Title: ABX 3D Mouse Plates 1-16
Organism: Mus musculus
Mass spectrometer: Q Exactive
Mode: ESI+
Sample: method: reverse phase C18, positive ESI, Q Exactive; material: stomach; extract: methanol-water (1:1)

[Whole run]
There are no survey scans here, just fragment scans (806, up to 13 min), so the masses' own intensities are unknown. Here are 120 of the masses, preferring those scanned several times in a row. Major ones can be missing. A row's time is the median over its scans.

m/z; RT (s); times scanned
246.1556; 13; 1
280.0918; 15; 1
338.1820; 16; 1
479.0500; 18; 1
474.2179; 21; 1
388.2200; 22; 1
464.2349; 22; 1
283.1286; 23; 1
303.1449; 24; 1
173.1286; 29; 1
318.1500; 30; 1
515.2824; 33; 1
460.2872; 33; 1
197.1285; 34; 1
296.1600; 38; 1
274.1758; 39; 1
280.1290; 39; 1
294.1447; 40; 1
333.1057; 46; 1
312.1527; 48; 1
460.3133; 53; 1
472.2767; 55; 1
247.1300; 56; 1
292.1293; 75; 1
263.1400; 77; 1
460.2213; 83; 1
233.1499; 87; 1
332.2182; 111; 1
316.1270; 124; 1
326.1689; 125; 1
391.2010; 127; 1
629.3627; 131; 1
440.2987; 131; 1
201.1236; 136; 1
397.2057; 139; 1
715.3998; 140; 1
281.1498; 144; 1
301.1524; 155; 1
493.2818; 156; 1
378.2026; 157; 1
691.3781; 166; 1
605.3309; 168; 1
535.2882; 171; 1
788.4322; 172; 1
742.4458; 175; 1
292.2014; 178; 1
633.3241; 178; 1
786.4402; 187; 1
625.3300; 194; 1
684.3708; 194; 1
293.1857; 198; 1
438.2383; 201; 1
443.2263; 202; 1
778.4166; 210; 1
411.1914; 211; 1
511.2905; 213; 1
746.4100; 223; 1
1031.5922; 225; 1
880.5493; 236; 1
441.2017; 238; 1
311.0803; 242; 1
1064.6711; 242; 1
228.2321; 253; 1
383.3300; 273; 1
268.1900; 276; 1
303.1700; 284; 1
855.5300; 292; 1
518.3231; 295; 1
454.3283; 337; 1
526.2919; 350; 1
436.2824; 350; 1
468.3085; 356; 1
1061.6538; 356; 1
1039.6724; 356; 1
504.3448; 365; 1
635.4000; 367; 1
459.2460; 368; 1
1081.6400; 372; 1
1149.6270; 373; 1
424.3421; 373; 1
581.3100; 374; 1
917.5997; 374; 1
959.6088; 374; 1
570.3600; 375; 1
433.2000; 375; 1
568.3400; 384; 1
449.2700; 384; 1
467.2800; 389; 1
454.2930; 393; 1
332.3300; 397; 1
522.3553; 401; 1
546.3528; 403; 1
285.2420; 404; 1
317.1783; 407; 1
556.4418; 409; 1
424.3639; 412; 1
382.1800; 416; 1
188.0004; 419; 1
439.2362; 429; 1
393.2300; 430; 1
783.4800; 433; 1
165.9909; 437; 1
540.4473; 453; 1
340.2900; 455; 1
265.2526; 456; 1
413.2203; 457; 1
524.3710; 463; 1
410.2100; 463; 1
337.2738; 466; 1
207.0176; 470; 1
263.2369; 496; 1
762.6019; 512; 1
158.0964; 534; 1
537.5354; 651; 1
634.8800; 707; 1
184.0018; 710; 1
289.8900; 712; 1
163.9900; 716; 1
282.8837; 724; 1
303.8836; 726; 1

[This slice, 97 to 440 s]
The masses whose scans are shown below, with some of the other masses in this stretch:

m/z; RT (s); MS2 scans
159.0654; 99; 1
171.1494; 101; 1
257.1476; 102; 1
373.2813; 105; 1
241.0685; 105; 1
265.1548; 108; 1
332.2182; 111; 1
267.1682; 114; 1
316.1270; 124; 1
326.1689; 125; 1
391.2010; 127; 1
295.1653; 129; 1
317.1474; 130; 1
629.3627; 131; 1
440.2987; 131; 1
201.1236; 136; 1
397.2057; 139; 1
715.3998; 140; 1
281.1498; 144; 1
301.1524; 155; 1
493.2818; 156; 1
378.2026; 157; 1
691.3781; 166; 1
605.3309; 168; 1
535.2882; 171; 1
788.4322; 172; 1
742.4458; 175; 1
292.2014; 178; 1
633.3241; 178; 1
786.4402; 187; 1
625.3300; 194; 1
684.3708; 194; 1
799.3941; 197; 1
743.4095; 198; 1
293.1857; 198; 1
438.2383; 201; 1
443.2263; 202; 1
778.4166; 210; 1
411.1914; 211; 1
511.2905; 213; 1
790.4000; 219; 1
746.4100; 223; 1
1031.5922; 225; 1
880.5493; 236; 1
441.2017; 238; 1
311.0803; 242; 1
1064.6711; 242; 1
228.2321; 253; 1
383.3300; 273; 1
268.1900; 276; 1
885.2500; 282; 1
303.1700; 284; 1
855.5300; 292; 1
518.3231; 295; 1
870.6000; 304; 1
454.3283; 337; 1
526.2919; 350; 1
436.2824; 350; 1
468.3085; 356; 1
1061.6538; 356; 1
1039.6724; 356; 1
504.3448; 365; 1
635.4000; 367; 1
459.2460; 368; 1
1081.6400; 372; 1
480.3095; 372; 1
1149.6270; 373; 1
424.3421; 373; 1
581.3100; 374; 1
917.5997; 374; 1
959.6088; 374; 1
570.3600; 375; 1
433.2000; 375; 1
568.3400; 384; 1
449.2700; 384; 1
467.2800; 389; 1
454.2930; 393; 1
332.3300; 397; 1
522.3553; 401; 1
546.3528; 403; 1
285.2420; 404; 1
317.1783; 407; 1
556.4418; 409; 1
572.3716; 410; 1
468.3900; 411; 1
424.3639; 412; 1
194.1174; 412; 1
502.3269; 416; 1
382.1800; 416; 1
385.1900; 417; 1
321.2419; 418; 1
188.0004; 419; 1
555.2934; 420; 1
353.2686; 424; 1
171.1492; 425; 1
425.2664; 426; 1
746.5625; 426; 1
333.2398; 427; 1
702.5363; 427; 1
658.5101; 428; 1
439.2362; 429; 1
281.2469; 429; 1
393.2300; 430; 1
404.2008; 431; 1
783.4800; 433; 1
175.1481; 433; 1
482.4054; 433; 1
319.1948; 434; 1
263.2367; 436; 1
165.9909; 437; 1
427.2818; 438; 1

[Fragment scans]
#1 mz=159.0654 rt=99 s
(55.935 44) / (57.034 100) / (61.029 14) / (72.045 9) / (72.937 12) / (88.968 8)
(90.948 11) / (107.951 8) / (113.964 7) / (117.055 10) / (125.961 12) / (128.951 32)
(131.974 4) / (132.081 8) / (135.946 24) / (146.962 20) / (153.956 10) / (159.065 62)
Best ion formula, uncertain: C7H11O4+.

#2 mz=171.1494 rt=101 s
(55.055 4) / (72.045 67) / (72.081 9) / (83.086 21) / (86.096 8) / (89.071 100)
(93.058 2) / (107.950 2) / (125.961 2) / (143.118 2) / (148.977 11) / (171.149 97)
Likely formula C9H18N2O ([M+H]+, ion C9H19N2O+).
Structure candidates for C9H18N2O [M+H]+, most likely first: 3-Cyclohexyl-1,1-dimethylurea, CN(C)C(=O)NC1CCCCC1: 28% | other: 72%
Peak formulas, by exact mass: m/z 55.055 C4H7+ (loss of C5H12N2O) | m/z 72.045 C3H6NO+ (loss of C6H13N) | m/z 72.081 C4H10N+ (loss of C5H9NO) | m/z 83.086 C6H11+ (loss of C3H8N2O) | m/z 86.096 C5H12N+ (loss of C4H7NO) | m/z 89.071 C3H9N2O+ (loss of C6H10) | m/z 171.149 C9H19N2O+ (precursor)

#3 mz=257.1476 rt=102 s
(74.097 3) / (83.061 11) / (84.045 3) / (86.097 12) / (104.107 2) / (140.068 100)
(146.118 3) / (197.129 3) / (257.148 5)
Best ion formula, uncertain: C10H22N2NaO4+. A better scan would help confirm this.
Peak formulas, by exact mass: m/z 83.061 C4H7N2+ | m/z 86.097 C5H12N+ (loss of C5H10NNaO4) | m/z 140.068 C5H11NNaO2+ (loss of C5H11NO2) | m/z 257.148 C10H22N2NaO4+ (precursor)

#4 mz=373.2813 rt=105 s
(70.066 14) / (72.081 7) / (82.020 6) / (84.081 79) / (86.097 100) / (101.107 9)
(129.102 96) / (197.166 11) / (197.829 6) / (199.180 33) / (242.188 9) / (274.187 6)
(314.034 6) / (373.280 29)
Likely formula C18H36N4O4 ([M+H]+, ion C18H37N4O4+).
Structure candidates for C18H36N4O4 [M+H]+, most likely first: Lys-Leu-Leu, CC(C)CC(NC(=O)C(CC(C)C)NC(=O)C(N)CCCCN)C(=O)O: 8% | Lys-Leu-Ile, CCC(C)C(NC(=O)C(CC(C)C)NC(=O)C(N)CCCCN)C(=O)O: 4% | Lys-Ile-Leu, CCC(C)C(NC(=O)C(N)CCCCN)C(=O)NC(CC(C)C)C(=O)O: 4% | Lys-Ile-Ile, CCC(C)C(NC(=O)C(NC(=O)C(N)CCCCN)C(C)CC)C(=O)O: 4% | other: 80%
Peak formulas, by exact mass: m/z 70.066 C4H8N+ | m/z 72.081 C4H10N+ | m/z 84.081 C5H10N+ | m/z 86.097 C5H12N+ | m/z 101.107 C5H13N2+ | m/z 129.102 C6H13N2O+ | m/z 197.166 C11H21N2O+ (loss of C7H16N2O3) | m/z 199.180 C11H23N2O+ (loss of C7H14N2O3) | m/z 373.280 C18H37N4O4+ (precursor)

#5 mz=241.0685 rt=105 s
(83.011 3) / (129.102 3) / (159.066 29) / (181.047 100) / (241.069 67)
Tentatively triacetin, CC(=O)OCC(COC(C)=O)OC(C)=O (C9H14O6, [M+Na]+). Likely class: Glycerolipids.
Structure candidates for C9H14O6 [M+Na]+, most likely first: triacetin, CC(=O)OCC(COC(C)=O)OC(C)=O: 69% | other: 31%
Peak formulas, by exact mass: m/z 159.066 C7H11O4+ (loss of C2H3NaO2) | m/z 181.047 C7H10NaO4+ (loss of C2H4O2) | m/z 241.069 C9H14NaO6+ (precursor)

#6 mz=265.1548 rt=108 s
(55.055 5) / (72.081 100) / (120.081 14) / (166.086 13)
Likely Valylphenylalanine, CC(C)C(N)C(=O)NC(Cc1ccccc1)C(=O)O or a close isomer (C14H20N2O3, [M+H]+). Likely class: Carboxylic acids and derivatives.
Peak formulas, by exact mass: m/z 55.055 C4H7+ | m/z 72.081 C4H10N+ (loss of C10H11NO3) | m/z 120.081 C8H10N+ (loss of C6H11NO3) | m/z 166.086 C9H12NO2+ (loss of C5H9NO)

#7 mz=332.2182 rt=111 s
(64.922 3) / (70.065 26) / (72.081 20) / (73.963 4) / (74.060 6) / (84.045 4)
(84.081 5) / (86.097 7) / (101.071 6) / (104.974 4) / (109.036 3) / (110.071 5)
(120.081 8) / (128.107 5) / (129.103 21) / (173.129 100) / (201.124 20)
Likely formula C15H29N3O5 ([M+H]+, ion C15H30N3O5+).
Structure candidates for C15H29N3O5 [M+H]+, most likely first: Thr-Val-Leu, CC(C)CC(NC(=O)C(NC(=O)C(N)C(C)O)C(C)C)C(=O)O: 20% | Thr-Val-Ile, CCC(C)C(NC(=O)C(NC(=O)C(N)C(C)O)C(C)C)C(=O)O: 14% | other: 66%
Peak formulas, by exact mass: m/z 70.065 C4H8N+ | m/z 72.081 C4H10N+ | m/z 74.060 C3H8NO+ | m/z 84.081 C5H10N+ | m/z 86.097 C5H12N+ | m/z 101.071 C4H9N2O+ | m/z 110.071 C5H8N3+ | m/z 120.081 C8H10N+ | m/z 128.107 C7H14NO+ | m/z 129.103 C6H13N2O+ | m/z 173.129 C8H17N2O2+ (loss of C7H13NO3) | m/z 201.124 C9H17N2O3+ (loss of C6H13NO2)

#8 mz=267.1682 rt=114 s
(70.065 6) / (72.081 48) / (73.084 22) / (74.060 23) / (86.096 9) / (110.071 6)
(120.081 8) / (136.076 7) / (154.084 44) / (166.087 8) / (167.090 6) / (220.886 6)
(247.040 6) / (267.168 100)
Likely formula C12H24N2O3 ([M+Na]+, ion C12H24N2NaO3+). Likely class: Carboxylic acids and derivatives.
Structure candidates for C12H24N2O3 [M+Na]+, most likely first: Leucylleucine, CC(C)CC(N)C(=O)NC(CC(C)C)C(=O)O: 21% | Isoleucylisoleucine, CCC(C)C(N)C(=O)NC(C(=O)O)C(C)CC: 9% | H-Ile-Leu-OH, CCC(C)C(N)C(=O)NC(CC(C)C)C(=O)O: 7% | H-Leu-Ile-OH, CCC(C)C(NC(=O)C(N)CC(C)C)C(=O)O: 5% | other: 58%
Peak formulas, by exact mass: m/z 70.065 C4H8N+ (loss of C8H16NNaO3) | m/z 72.081 C4H10N+ (loss of C8H14NNaO3) | m/z 74.060 C3H8NO+ (loss of C9H16NNaO2) | m/z 86.096 C5H12N+ (loss of C7H12NNaO3) | m/z 120.081 C8H10N+ | m/z 136.076 C8H10NO+ | m/z 154.084 C6H13NNaO2+ (loss of C6H11NO) | m/z 166.087 C9H12NO2+ | m/z 267.168 C12H24N2NaO3+ (precursor)

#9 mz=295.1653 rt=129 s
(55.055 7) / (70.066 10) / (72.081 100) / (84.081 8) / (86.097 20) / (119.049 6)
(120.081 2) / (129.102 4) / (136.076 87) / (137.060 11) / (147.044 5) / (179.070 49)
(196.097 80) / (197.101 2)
[M+H]+ of C15H22N2O4; a weak lead is COC(=O)C(Cc1ccc(O)cc1)NC(=O)C(N)C(C)C or something close to it.
Peak formulas, by exact mass: m/z 55.055 C4H7+ | m/z 70.066 C4H8N+ | m/z 72.081 C4H10N+ | m/z 84.081 C5H10N+ | m/z 86.097 C5H12N+ | m/z 119.049 C8H7O+ (loss of C7H16N2O3) | m/z 129.102 C6H13N2O+ (loss of C9H10O3) | m/z 136.076 C8H10NO+ (loss of C7H13NO3) | m/z 137.060 C8H9O2+ (loss of C7H14N2O2) | m/z 147.044 C9H7O2+ (loss of C6H16N2O2) | m/z 179.070 C10H11O3+ (loss of C5H12N2O) | m/z 196.097 C10H14NO3+ (loss of C5H9NO)

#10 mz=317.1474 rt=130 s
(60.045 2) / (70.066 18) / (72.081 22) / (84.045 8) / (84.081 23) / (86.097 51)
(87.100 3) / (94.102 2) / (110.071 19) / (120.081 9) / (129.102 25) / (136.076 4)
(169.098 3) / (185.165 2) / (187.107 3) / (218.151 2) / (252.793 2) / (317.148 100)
Elutes with scan 9, and together they fit one molecule, C15H22N2O4, as [M+H]+ there and [M+Na]+ here. That would make the ion C15H22N2NaO4+.
Peak formulas, by exact mass: m/z 60.045 C2H6NO+ | m/z 70.066 C4H8N+ | m/z 72.081 C4H10N+ | m/z 84.045 C4H6NO+ | m/z 84.081 C5H10N+ | m/z 86.097 C5H12N+ | m/z 120.081 C8H10N+ (loss of C7H12NNaO4) | m/z 129.102 C6H13N2O+ (loss of C9H9NaO3) | m/z 136.076 C8H10NO+ (loss of C7H12NNaO3) | m/z 169.098 C8H13N2O2+ (loss of C7H9NaO2) | m/z 187.107 C8H15N2O3+ (loss of C7H7NaO) | m/z 218.151 C12H21NNaO+ (loss of C3HNO3) | m/z 317.148 C15H22N2NaO4+ (precursor)

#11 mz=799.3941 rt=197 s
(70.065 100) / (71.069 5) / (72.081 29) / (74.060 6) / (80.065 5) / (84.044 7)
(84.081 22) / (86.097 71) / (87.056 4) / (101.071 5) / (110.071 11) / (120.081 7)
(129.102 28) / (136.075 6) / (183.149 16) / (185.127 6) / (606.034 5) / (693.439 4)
By mass alone: 129.102 C6H13N2O+, 120.081 C8H10N+, 110.071 C5H8N3+, 86.097 C5H12N+, 84.081 C5H10N+, 84.044 C4H6NO+, 74.060 C3H8NO+, 72.081 C4H10N+, 70.065 C4H8N+. Commonly read as 86.097 (leucine or isoleucine immonium), 84.081 (lysine or pipecolate immonium), 70.065 (proline immonium), though other structures fit. No confident formula. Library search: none.

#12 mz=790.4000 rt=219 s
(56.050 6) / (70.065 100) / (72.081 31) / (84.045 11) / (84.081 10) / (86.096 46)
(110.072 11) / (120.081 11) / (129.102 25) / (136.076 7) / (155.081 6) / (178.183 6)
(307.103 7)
By mass alone: 155.081 C7H11N2O2+, 136.076 C8H10NO+, 129.102 C6H13N2O+, 120.081 C8H10N+, 110.072 C5H8N3+, 86.096 C5H12N+, 84.081 C5H10N+, 84.045 C4H6NO+, 72.081 C4H10N+, 70.065 C4H8N+, 56.050 C3H6N+. Commonly read as 86.096 (leucine or isoleucine immonium), 70.065 (proline immonium), though other structures fit. No confident formula. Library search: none.

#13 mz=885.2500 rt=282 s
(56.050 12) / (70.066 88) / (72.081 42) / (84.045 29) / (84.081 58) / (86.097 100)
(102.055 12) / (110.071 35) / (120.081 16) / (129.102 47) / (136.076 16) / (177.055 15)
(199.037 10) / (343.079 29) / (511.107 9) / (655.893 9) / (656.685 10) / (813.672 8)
By mass alone: 136.076 C8H10NO+, 129.102 C6H13N2O+, 120.081 C8H10N+, 110.071 C5H8N3+, 102.055 C4H8NO2+, 86.097 C5H12N+, 84.081 C5H10N+, 84.045 C4H6NO+, 72.081 C4H10N+, 70.066 C4H8N+, 56.050 C3H6N+. Commonly read as 136.076 (tyrosine immonium), 120.081 (phenylalanine immonium), 110.071 (histidine immonium), though other structures fit. No confident formula. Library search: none.

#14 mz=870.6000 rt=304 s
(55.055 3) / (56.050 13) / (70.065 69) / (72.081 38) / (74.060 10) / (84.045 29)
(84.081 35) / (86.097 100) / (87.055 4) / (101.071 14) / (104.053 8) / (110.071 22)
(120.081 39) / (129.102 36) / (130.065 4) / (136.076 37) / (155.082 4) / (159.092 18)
By mass alone: 159.092 C10H11N2+, 136.076 C8H10NO+, 129.102 C6H13N2O+, 120.081 C8H10N+, 110.071 C5H8N3+, 101.071 C4H9N2O+, 86.097 C5H12N+, 84.081 C5H10N+, 84.045 C4H6NO+, 74.060 C3H8NO+, 72.081 C4H10N+, 70.065 C4H8N+, 56.050 C3H6N+. Commonly read as 159.092 (tryptophan immonium), 136.076 (tyrosine immonium), 120.081 (phenylalanine immonium), though other structures fit. No confident formula. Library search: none.

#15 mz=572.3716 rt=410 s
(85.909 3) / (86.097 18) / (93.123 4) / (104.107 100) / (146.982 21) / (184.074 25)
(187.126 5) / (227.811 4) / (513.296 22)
Lipid LPC 22:4 (C30H54NO7P, [M+H]+); chains and positions are not fixed. A better scan would help confirm this.
Peak formulas, by exact mass: m/z 86.097 C5H12N+ | m/z 104.107 C5H14NO+ | m/z 184.074 C5H15NO4P+

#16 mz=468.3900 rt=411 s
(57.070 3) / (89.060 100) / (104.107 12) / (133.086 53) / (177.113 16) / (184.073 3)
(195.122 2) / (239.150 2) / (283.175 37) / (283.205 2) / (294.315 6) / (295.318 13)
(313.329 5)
Likely formula C24H50O7 ([M+NH4]+, ion C24H54NO7+). Likely class: Organooxygen compounds.
Structure candidates for C24H50O7 [M+NH4]+, most likely first: Hexaethylene glycol monododecyl ether, CCCCCCCCCCCCOCCOCCOCCOCCOCCOCCO: 15% | CCCCCCCCCCC(C)OCCOCCOCCOCCOCCOCCO (in silico): 5% | CCCCCCCC(CCCC)OCCOCCOCCOCCOCCOCCO: 4% | other: 76%
Peak formulas, by exact mass: m/z 283.175 C12H27O7+ (loss of C12H27N)

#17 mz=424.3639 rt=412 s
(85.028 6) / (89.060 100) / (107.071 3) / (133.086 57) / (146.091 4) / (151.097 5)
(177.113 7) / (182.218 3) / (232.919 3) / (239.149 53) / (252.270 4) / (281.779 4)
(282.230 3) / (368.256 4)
Likely Laureth-5, CCCCCCCCCCCCOCCOCCOCCOCCOCCO or a close isomer (C22H46O6, [M+NH4]+). Likely class: Organooxygen compounds.
Structure candidates for C22H46O6 [M+NH4]+, most likely first: Laureth-5, CCCCCCCCCCCCOCCOCCOCCOCCOCCO: 48% | CCCCCCCCCCC(C)OCCOCCOCCOCCOCCO: 17% | CCCCCCCCCC(CC)OCCOCCOCCOCCOCCO: 9% | CCCCCCCC(CCCC)OCCOCCOCCOCCOCCO: 4% | other: 22%
Peak formulas, by exact mass: m/z 85.028 C4H5O2+ | m/z 151.097 C6H15O4+ | m/z 239.149 C10H23O6+ (loss of C12H27N)

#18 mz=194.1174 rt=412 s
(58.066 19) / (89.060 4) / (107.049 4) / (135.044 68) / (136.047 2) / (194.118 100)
Tentatively (4-carboxyphenyl)methyl-trimethylazanium, C[N+](C)(C)Cc1ccc(C(=O)O)cc1 (C11H16NO2, [M]+).
Structure candidates for C11H16NO2 [M]+, most likely first: (4-carboxyphenyl)methyl-trimethylazanium, C[N+](C)(C)Cc1ccc(C(=O)O)cc1: 58% | (3-carboxyphenyl)methyl-trimethylazanium, C[N+](C)(C)Cc1cccc(C(=O)O)c1: 6% | other: 36%
Peak formulas, by exact mass: m/z 58.066 C3H8N+ (loss of C8H8O2) | m/z 107.049 C7H7O+ (loss of C4H9NO) | m/z 135.044 C8H7O2+ (loss of C3H9N) | m/z 194.118 C11H16NO2+ (precursor)

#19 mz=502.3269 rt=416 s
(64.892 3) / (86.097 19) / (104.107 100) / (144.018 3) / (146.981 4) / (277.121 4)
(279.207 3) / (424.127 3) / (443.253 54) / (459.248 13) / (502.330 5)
Likely formula C24H50NO6P ([M+Na]+, ion C24H50NNaO6P+). Likely class: Glycerophospholipids.
Peak formulas, by exact mass: m/z 86.097 C5H12N+ | m/z 104.107 C5H14NO+ | m/z 146.981 C2H5NaO4P+ | m/z 443.253 C21H41NaO6P+ (loss of C3H9N) | m/z 502.330 C24H50NNaO6P+ (precursor)

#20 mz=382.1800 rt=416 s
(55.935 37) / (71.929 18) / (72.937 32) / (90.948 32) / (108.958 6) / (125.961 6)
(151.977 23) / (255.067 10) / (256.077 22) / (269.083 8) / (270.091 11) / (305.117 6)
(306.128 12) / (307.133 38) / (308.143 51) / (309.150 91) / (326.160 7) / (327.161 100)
Likely iron adduct ion: FeC16H37NO3Cl+.

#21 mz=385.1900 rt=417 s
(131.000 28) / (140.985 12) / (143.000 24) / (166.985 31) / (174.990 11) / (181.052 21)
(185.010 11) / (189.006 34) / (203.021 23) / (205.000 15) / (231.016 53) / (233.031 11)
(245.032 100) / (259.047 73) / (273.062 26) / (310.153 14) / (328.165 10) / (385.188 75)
Reads as metal adduct ion.

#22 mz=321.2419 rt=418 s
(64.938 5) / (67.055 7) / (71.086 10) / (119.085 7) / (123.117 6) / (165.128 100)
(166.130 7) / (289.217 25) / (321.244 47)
Best ion formula, uncertain: C20H33O3+. A better scan would help confirm this.
Peak formulas, by exact mass: m/z 67.055 C5H7+ | m/z 71.086 C5H11+ | m/z 119.085 C9H11+ | m/z 123.117 C9H15+ (loss of C11H18O3) | m/z 165.128 C11H17O+ (loss of C9H16O2) | m/z 289.217 C19H29O2+ (loss of CH4O) | m/z 321.244 C20H33O3+ (precursor)

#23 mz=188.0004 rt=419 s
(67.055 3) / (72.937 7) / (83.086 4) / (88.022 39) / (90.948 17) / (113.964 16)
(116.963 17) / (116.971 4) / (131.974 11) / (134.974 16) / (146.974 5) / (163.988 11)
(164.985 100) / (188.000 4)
Reads as inorganic or metal-containing ion.

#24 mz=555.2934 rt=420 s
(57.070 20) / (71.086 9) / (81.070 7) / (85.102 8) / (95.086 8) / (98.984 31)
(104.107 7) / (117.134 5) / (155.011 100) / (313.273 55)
A weak lead: LPI 16:0, C25H49O12P, [M+H-H2O]+.
Peak formulas, by exact mass: m/z 57.070 C4H9+ | m/z 71.086 C5H11+ | m/z 81.070 C6H9+ | m/z 85.102 C6H13+ | m/z 95.086 C7H11+ | m/z 98.984 H4O4P+ | m/z 155.011 C3H8O5P+ | m/z 313.273 C19H37O3+

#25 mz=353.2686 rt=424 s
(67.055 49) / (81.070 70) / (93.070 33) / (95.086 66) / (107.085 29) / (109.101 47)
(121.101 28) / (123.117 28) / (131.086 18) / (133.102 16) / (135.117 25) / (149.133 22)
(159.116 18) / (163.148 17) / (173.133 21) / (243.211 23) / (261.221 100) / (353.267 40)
A weak lead: MG 18:3, C21H36O4, [M+H]+.
Peak formulas, by exact mass: m/z 67.055 C5H7+ | m/z 81.070 C6H9+ | m/z 93.070 C7H9+ | m/z 95.086 C7H11+ | m/z 107.085 C8H11+ | m/z 109.101 C8H13+ | m/z 121.101 C9H13+ | m/z 123.117 C9H15+ | m/z 131.086 C10H11+ | m/z 133.102 C10H13+ | m/z 135.117 C10H15+ | m/z 149.133 C11H17+ | m/z 159.116 C12H15+ | m/z 163.148 C12H19+ (loss of C9H18O4) | m/z 173.133 C13H17+ | m/z 243.211 C18H27+ | m/z 261.221 C18H29O+ (loss of C3H8O3) | m/z 353.267 C21H37O4+ (precursor)

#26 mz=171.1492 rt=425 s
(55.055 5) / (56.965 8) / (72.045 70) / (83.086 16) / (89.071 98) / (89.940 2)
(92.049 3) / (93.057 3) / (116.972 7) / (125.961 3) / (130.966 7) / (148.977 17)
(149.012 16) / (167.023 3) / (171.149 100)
Tentatively 3-Cyclohexyl-1,1-dimethylurea, CN(C)C(=O)NC1CCCCC1 (C9H18N2O, [M+H]+).
Structure candidates for C9H18N2O [M+H]+, most likely first: 3-Cyclohexyl-1,1-dimethylurea, CN(C)C(=O)NC1CCCCC1: 58% | other: 42%
Peak formulas, by exact mass: m/z 55.055 C4H7+ (loss of C5H12N2O) | m/z 72.045 C3H6NO+ (loss of C6H13N) | m/z 83.086 C6H11+ (loss of C3H8N2O) | m/z 89.071 C3H9N2O+ (loss of C6H10) | m/z 171.149 C9H19N2O+ (precursor)

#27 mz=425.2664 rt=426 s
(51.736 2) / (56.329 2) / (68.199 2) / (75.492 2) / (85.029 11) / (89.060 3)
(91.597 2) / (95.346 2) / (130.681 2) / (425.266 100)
Best ion formula, uncertain: C20H42O7P+. A better scan would help confirm this.

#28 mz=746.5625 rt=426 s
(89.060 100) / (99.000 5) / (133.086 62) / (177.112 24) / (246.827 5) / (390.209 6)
Likely formula C37H76O13 ([M+NH4]+, ion C37H80NO13+). Likely class: Organooxygen compounds.
Structure candidates for C37H76O13 [M+NH4]+, most likely first: CCCCCCCCCCCCCOCCOCCOCCOCCOCCOCCOCCOCCOCCOCCOCCOCCO: 46% | CC(C)CCCCCCCCCCOCCOCCOCCOCCOCCOCCOCCOCCOCCOCCOCCOCCO: 4% | other: 50%
Peak formulas, by exact mass: m/z 89.060 C4H9O2+ | m/z 133.086 C6H13O3+ | m/z 177.112 C8H17O4+

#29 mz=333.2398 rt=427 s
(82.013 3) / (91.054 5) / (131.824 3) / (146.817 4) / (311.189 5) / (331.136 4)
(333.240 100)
Composition C19H34NaO3+; not identified further. Another ion of the same compound would help confirm this.

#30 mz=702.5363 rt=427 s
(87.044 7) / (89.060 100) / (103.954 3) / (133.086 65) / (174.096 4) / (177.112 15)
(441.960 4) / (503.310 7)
Best ion formula, uncertain: C35H76NO12+.
Structure candidates for C35H72O12 [M+NH4]+, most likely first: CCCCCCCCCCCCCOCCOCCOCCOCCOCCOCCOCCOCCOCCOCCOCCO: 41% | other: 59%
Peak formulas, by exact mass: m/z 87.044 C4H7O2+ | m/z 89.060 C4H9O2+ | m/z 133.086 C6H13O3+ | m/z 177.112 C8H17O4+

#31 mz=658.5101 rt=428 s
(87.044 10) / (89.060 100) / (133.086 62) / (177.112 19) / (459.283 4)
Likely formula C33H68O11 ([M+NH4]+, ion C33H72NO11+). Likely class: Organooxygen compounds.
Structure candidates for C33H68O11 [M+NH4]+, most likely first: C13-Alcohol-10-ethoxylate, CCCCCCCCCCCCCOCCOCCOCCOCCOCCOCCOCCOCCOCCOCCO: 23% | CCCCCCCCCCCC(C)OCCOCCOCCOCCOCCOCCOCCOCCOCCOCCO: 20% | CC(C)CCCCCCCCCCOCCOCCOCCOCCOCCOCCOCCOCCOCCOCCO: 5% | other: 52%
Peak formulas, by exact mass: m/z 87.044 C4H7O2+ | m/z 89.060 C4H9O2+ | m/z 133.086 C6H13O3+ | m/z 177.112 C8H17O4+

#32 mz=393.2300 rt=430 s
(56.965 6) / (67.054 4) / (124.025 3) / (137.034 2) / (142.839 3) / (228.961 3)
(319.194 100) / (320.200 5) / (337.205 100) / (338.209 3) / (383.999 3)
Candidate ion formulas, none certain: C22H34ClN2O2+ 0.14. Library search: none.

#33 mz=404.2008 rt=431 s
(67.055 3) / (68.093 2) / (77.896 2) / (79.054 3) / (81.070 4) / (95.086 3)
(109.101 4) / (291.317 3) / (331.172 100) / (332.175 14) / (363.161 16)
Candidate ion formulas, none certain: C21H30N3O3S+ 0.19. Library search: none.

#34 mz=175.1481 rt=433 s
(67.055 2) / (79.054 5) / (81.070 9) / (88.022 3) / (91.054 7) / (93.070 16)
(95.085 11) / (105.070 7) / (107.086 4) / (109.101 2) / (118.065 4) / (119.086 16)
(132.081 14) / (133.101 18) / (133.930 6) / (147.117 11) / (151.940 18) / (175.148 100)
Composition C13H19+; not identified further.
Peak formulas, by exact mass: m/z 67.055 C5H7+ (loss of C8H12) | m/z 79.054 C6H7+ (loss of C7H12) | m/z 81.070 C6H9+ (loss of C7H10) | m/z 91.054 C7H7+ (loss of C6H12) | m/z 93.070 C7H9+ (loss of C6H10) | m/z 95.085 C7H11+ (loss of C6H8) | m/z 105.070 C8H9+ (loss of C5H10) | m/z 107.086 C8H11+ (loss of C5H8) | m/z 109.101 C8H13+ (loss of C5H6) | m/z 119.086 C9H11+ (loss of C4H8) | m/z 133.101 C10H13+ (loss of C3H6) | m/z 147.117 C11H15+ (loss of C2H4) | m/z 175.148 C13H19+ (precursor)

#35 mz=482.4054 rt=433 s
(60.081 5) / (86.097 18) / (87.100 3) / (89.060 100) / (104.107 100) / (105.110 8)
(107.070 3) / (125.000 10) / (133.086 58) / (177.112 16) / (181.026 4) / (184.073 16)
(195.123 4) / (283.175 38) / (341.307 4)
Best ion formula, uncertain: C25H56NO7+.
Peak formulas, by exact mass: m/z 283.175 C12H27O7+ (loss of C13H29N)

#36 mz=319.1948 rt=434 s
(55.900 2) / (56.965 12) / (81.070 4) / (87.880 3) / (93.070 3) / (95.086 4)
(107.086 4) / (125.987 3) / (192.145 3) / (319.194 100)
By mass alone: 107.086 C8H11+, 95.086 C7H11+, 93.070 C7H9+, 81.070 C6H9+. No confident formula. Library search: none.

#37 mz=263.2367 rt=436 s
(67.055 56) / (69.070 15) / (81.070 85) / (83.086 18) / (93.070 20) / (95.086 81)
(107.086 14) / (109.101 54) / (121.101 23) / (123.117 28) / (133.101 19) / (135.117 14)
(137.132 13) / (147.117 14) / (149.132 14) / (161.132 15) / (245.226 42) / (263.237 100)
Composition C18H31O+; not identified further. Likely class: Fatty Acyls.
Peak formulas, by exact mass: m/z 67.055 C5H7+ (loss of C13H24O) | m/z 69.070 C5H9+ (loss of C13H22O) | m/z 81.070 C6H9+ (loss of C12H22O) | m/z 83.086 C6H11+ (loss of C12H20O) | m/z 93.070 C7H9+ (loss of C11H22O) | m/z 95.086 C7H11+ (loss of C11H20O) | m/z 107.086 C8H11+ (loss of C10H20O) | m/z 109.101 C8H13+ (loss of C10H18O) | m/z 121.101 C9H13+ (loss of C9H18O) | m/z 123.117 C9H15+ (loss of C9H16O) | m/z 133.101 C10H13+ (loss of C8H18O) | m/z 135.117 C10H15+ (loss of C8H16O) | m/z 137.132 C10H17+ (loss of C8H14O) | m/z 147.117 C11H15+ (loss of C7H16O) | m/z 149.132 C11H17+ (loss of C7H14O) | m/z 161.132 C12H17+ (loss of C6H14O) | m/z 245.226 C18H29+ (loss of H2O) | m/z 263.237 C18H31O+ (precursor)

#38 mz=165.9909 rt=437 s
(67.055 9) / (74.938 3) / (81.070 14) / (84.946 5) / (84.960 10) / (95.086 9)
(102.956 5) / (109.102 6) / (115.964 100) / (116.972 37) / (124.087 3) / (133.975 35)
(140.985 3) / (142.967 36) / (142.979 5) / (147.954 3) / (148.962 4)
Reads as inorganic or metal-containing ion.

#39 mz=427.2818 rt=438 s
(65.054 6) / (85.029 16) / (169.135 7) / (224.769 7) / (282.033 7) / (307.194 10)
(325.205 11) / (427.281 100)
Composition C25H40NaO4+; not identified further. Another ion of the same compound would help confirm this.

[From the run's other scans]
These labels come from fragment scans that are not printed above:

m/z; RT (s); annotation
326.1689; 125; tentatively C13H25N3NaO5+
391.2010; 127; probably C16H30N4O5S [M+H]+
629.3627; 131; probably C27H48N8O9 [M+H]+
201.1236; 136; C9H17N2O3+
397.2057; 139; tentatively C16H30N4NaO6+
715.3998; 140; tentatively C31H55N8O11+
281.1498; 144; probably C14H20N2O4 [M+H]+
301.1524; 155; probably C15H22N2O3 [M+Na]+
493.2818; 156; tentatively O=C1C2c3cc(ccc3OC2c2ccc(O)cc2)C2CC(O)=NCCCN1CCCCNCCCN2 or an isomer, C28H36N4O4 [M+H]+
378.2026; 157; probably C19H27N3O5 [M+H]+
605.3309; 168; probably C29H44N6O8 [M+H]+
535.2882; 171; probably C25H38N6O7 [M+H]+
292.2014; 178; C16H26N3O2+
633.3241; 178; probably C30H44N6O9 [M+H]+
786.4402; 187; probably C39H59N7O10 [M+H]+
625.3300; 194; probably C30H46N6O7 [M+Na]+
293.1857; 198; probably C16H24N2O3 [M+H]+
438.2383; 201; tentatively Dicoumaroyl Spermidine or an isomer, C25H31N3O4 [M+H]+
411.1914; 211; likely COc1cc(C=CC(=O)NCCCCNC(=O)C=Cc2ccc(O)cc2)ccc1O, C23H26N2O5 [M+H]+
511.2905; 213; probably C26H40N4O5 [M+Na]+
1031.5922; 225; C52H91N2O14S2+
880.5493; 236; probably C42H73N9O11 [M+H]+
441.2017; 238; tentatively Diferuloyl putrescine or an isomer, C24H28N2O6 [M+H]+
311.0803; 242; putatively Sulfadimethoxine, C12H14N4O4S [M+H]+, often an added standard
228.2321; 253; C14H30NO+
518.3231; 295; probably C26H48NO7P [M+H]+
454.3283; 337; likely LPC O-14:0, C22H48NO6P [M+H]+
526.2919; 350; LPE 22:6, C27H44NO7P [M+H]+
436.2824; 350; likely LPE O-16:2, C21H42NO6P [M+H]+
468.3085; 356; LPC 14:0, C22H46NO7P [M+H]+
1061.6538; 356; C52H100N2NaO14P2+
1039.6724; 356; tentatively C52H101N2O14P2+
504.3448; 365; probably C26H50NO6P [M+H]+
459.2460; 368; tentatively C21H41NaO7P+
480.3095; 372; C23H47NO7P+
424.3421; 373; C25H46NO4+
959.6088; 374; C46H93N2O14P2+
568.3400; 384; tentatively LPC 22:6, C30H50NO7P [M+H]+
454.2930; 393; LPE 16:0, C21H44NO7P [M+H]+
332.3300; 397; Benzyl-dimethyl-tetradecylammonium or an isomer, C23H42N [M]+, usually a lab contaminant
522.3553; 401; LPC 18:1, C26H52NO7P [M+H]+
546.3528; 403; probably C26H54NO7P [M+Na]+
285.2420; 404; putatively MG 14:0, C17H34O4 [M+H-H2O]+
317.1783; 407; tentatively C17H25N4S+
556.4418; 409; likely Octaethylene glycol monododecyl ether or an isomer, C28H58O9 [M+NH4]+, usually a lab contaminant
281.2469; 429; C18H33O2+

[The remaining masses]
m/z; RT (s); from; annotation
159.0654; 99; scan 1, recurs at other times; tentatively C7H11O4+ (perhaps background, or a peak's tail)
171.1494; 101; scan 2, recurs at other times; probably C9H18N2O [M+H]+ (perhaps background, or a peak's tail)
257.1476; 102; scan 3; tentatively C10H22N2NaO4+
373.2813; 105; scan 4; probably C18H36N4O4 [M+H]+
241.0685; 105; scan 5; tentatively triacetin, C9H14O6 [M+Na]+
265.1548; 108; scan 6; likely Valylphenylalanine or an isomer, C14H20N2O3 [M+H]+
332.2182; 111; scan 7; probably C15H29N3O5 [M+H]+
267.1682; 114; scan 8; probably C12H24N2O3 [M+Na]+
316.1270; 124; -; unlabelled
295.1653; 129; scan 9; tentatively COC(=O)C(Cc1ccc(O)cc1)NC(=O)C(N)C(C)C or an isomer, C15H22N2O4 [M+H]+
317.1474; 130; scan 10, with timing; probably [M+Na]+ of the molecule that gives 295.1653 (tentatively COC(=O)C(Cc1ccc(O)cc1)NC(=O)C(N)C(C)C or an isomer)
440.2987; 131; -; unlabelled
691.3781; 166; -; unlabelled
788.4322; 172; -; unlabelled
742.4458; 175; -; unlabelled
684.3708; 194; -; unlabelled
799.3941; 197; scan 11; unlabelled
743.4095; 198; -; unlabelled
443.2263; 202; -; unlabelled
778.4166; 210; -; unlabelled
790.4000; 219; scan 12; unlabelled
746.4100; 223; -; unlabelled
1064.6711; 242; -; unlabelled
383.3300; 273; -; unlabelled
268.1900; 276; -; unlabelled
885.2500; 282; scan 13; unlabelled
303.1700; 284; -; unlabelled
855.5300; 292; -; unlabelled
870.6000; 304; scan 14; unlabelled
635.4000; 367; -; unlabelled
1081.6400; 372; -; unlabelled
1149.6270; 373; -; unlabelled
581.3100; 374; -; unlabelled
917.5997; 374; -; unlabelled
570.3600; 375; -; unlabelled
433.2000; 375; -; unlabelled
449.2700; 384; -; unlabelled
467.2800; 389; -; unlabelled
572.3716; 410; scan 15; likely LPC 22:4, C30H54NO7P [M+H]+
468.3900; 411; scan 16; probably C24H50O7 [M+NH4]+, in a PEG-type series, so probably a contaminant
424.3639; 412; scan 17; likely Laureth-5 or an isomer, C22H46O6 [M+NH4]+, usually a lab contaminant
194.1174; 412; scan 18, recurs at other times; tentatively (4-carboxyphenyl)methyl-trimethylazanium, C11H16NO2 [M]+, usually a lab contaminant (perhaps background, or a peak's tail)
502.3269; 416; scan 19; probably C24H50NO6P [M+Na]+
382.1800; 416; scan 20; probably an iron adduct ion
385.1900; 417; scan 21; probably a metal adduct ion
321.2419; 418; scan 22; tentatively C20H33O3+
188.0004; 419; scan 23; probably an inorganic or metal-containing ion
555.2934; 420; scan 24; tentatively LPI 16:0, C25H49O12P [M+H-H2O]+
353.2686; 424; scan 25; tentatively MG 18:3, C21H36O4 [M+H]+
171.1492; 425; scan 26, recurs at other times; tentatively 3-Cyclohexyl-1,1-dimethylurea, C9H18N2O [M+H]+ (perhaps background, or a peak's tail)
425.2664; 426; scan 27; tentatively C20H42O7P+
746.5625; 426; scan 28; probably C37H76O13 [M+NH4]+
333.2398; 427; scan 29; probably C19H34NaO3+
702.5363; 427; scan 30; tentatively C35H76NO12+
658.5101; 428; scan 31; probably C33H68O11 [M+NH4]+
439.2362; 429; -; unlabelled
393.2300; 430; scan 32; unlabelled
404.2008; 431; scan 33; unlabelled
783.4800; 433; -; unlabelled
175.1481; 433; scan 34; C13H19+
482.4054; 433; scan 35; tentatively C25H56NO7+
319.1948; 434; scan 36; unlabelled
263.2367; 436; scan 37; C18H31O+
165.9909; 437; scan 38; probably an inorganic or metal-containing ion
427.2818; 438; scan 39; probably C25H40NaO4+

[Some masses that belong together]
- At 129 s, 2 masses probably come from one molecule, tentatively COC(=O)C(Cc1ccc(O)cc1)NC(=O)C(N)C(C)C or an isomer (C15H22N2O4): 295.1653 [M+H]+ and 317.1474 [M+Na]+.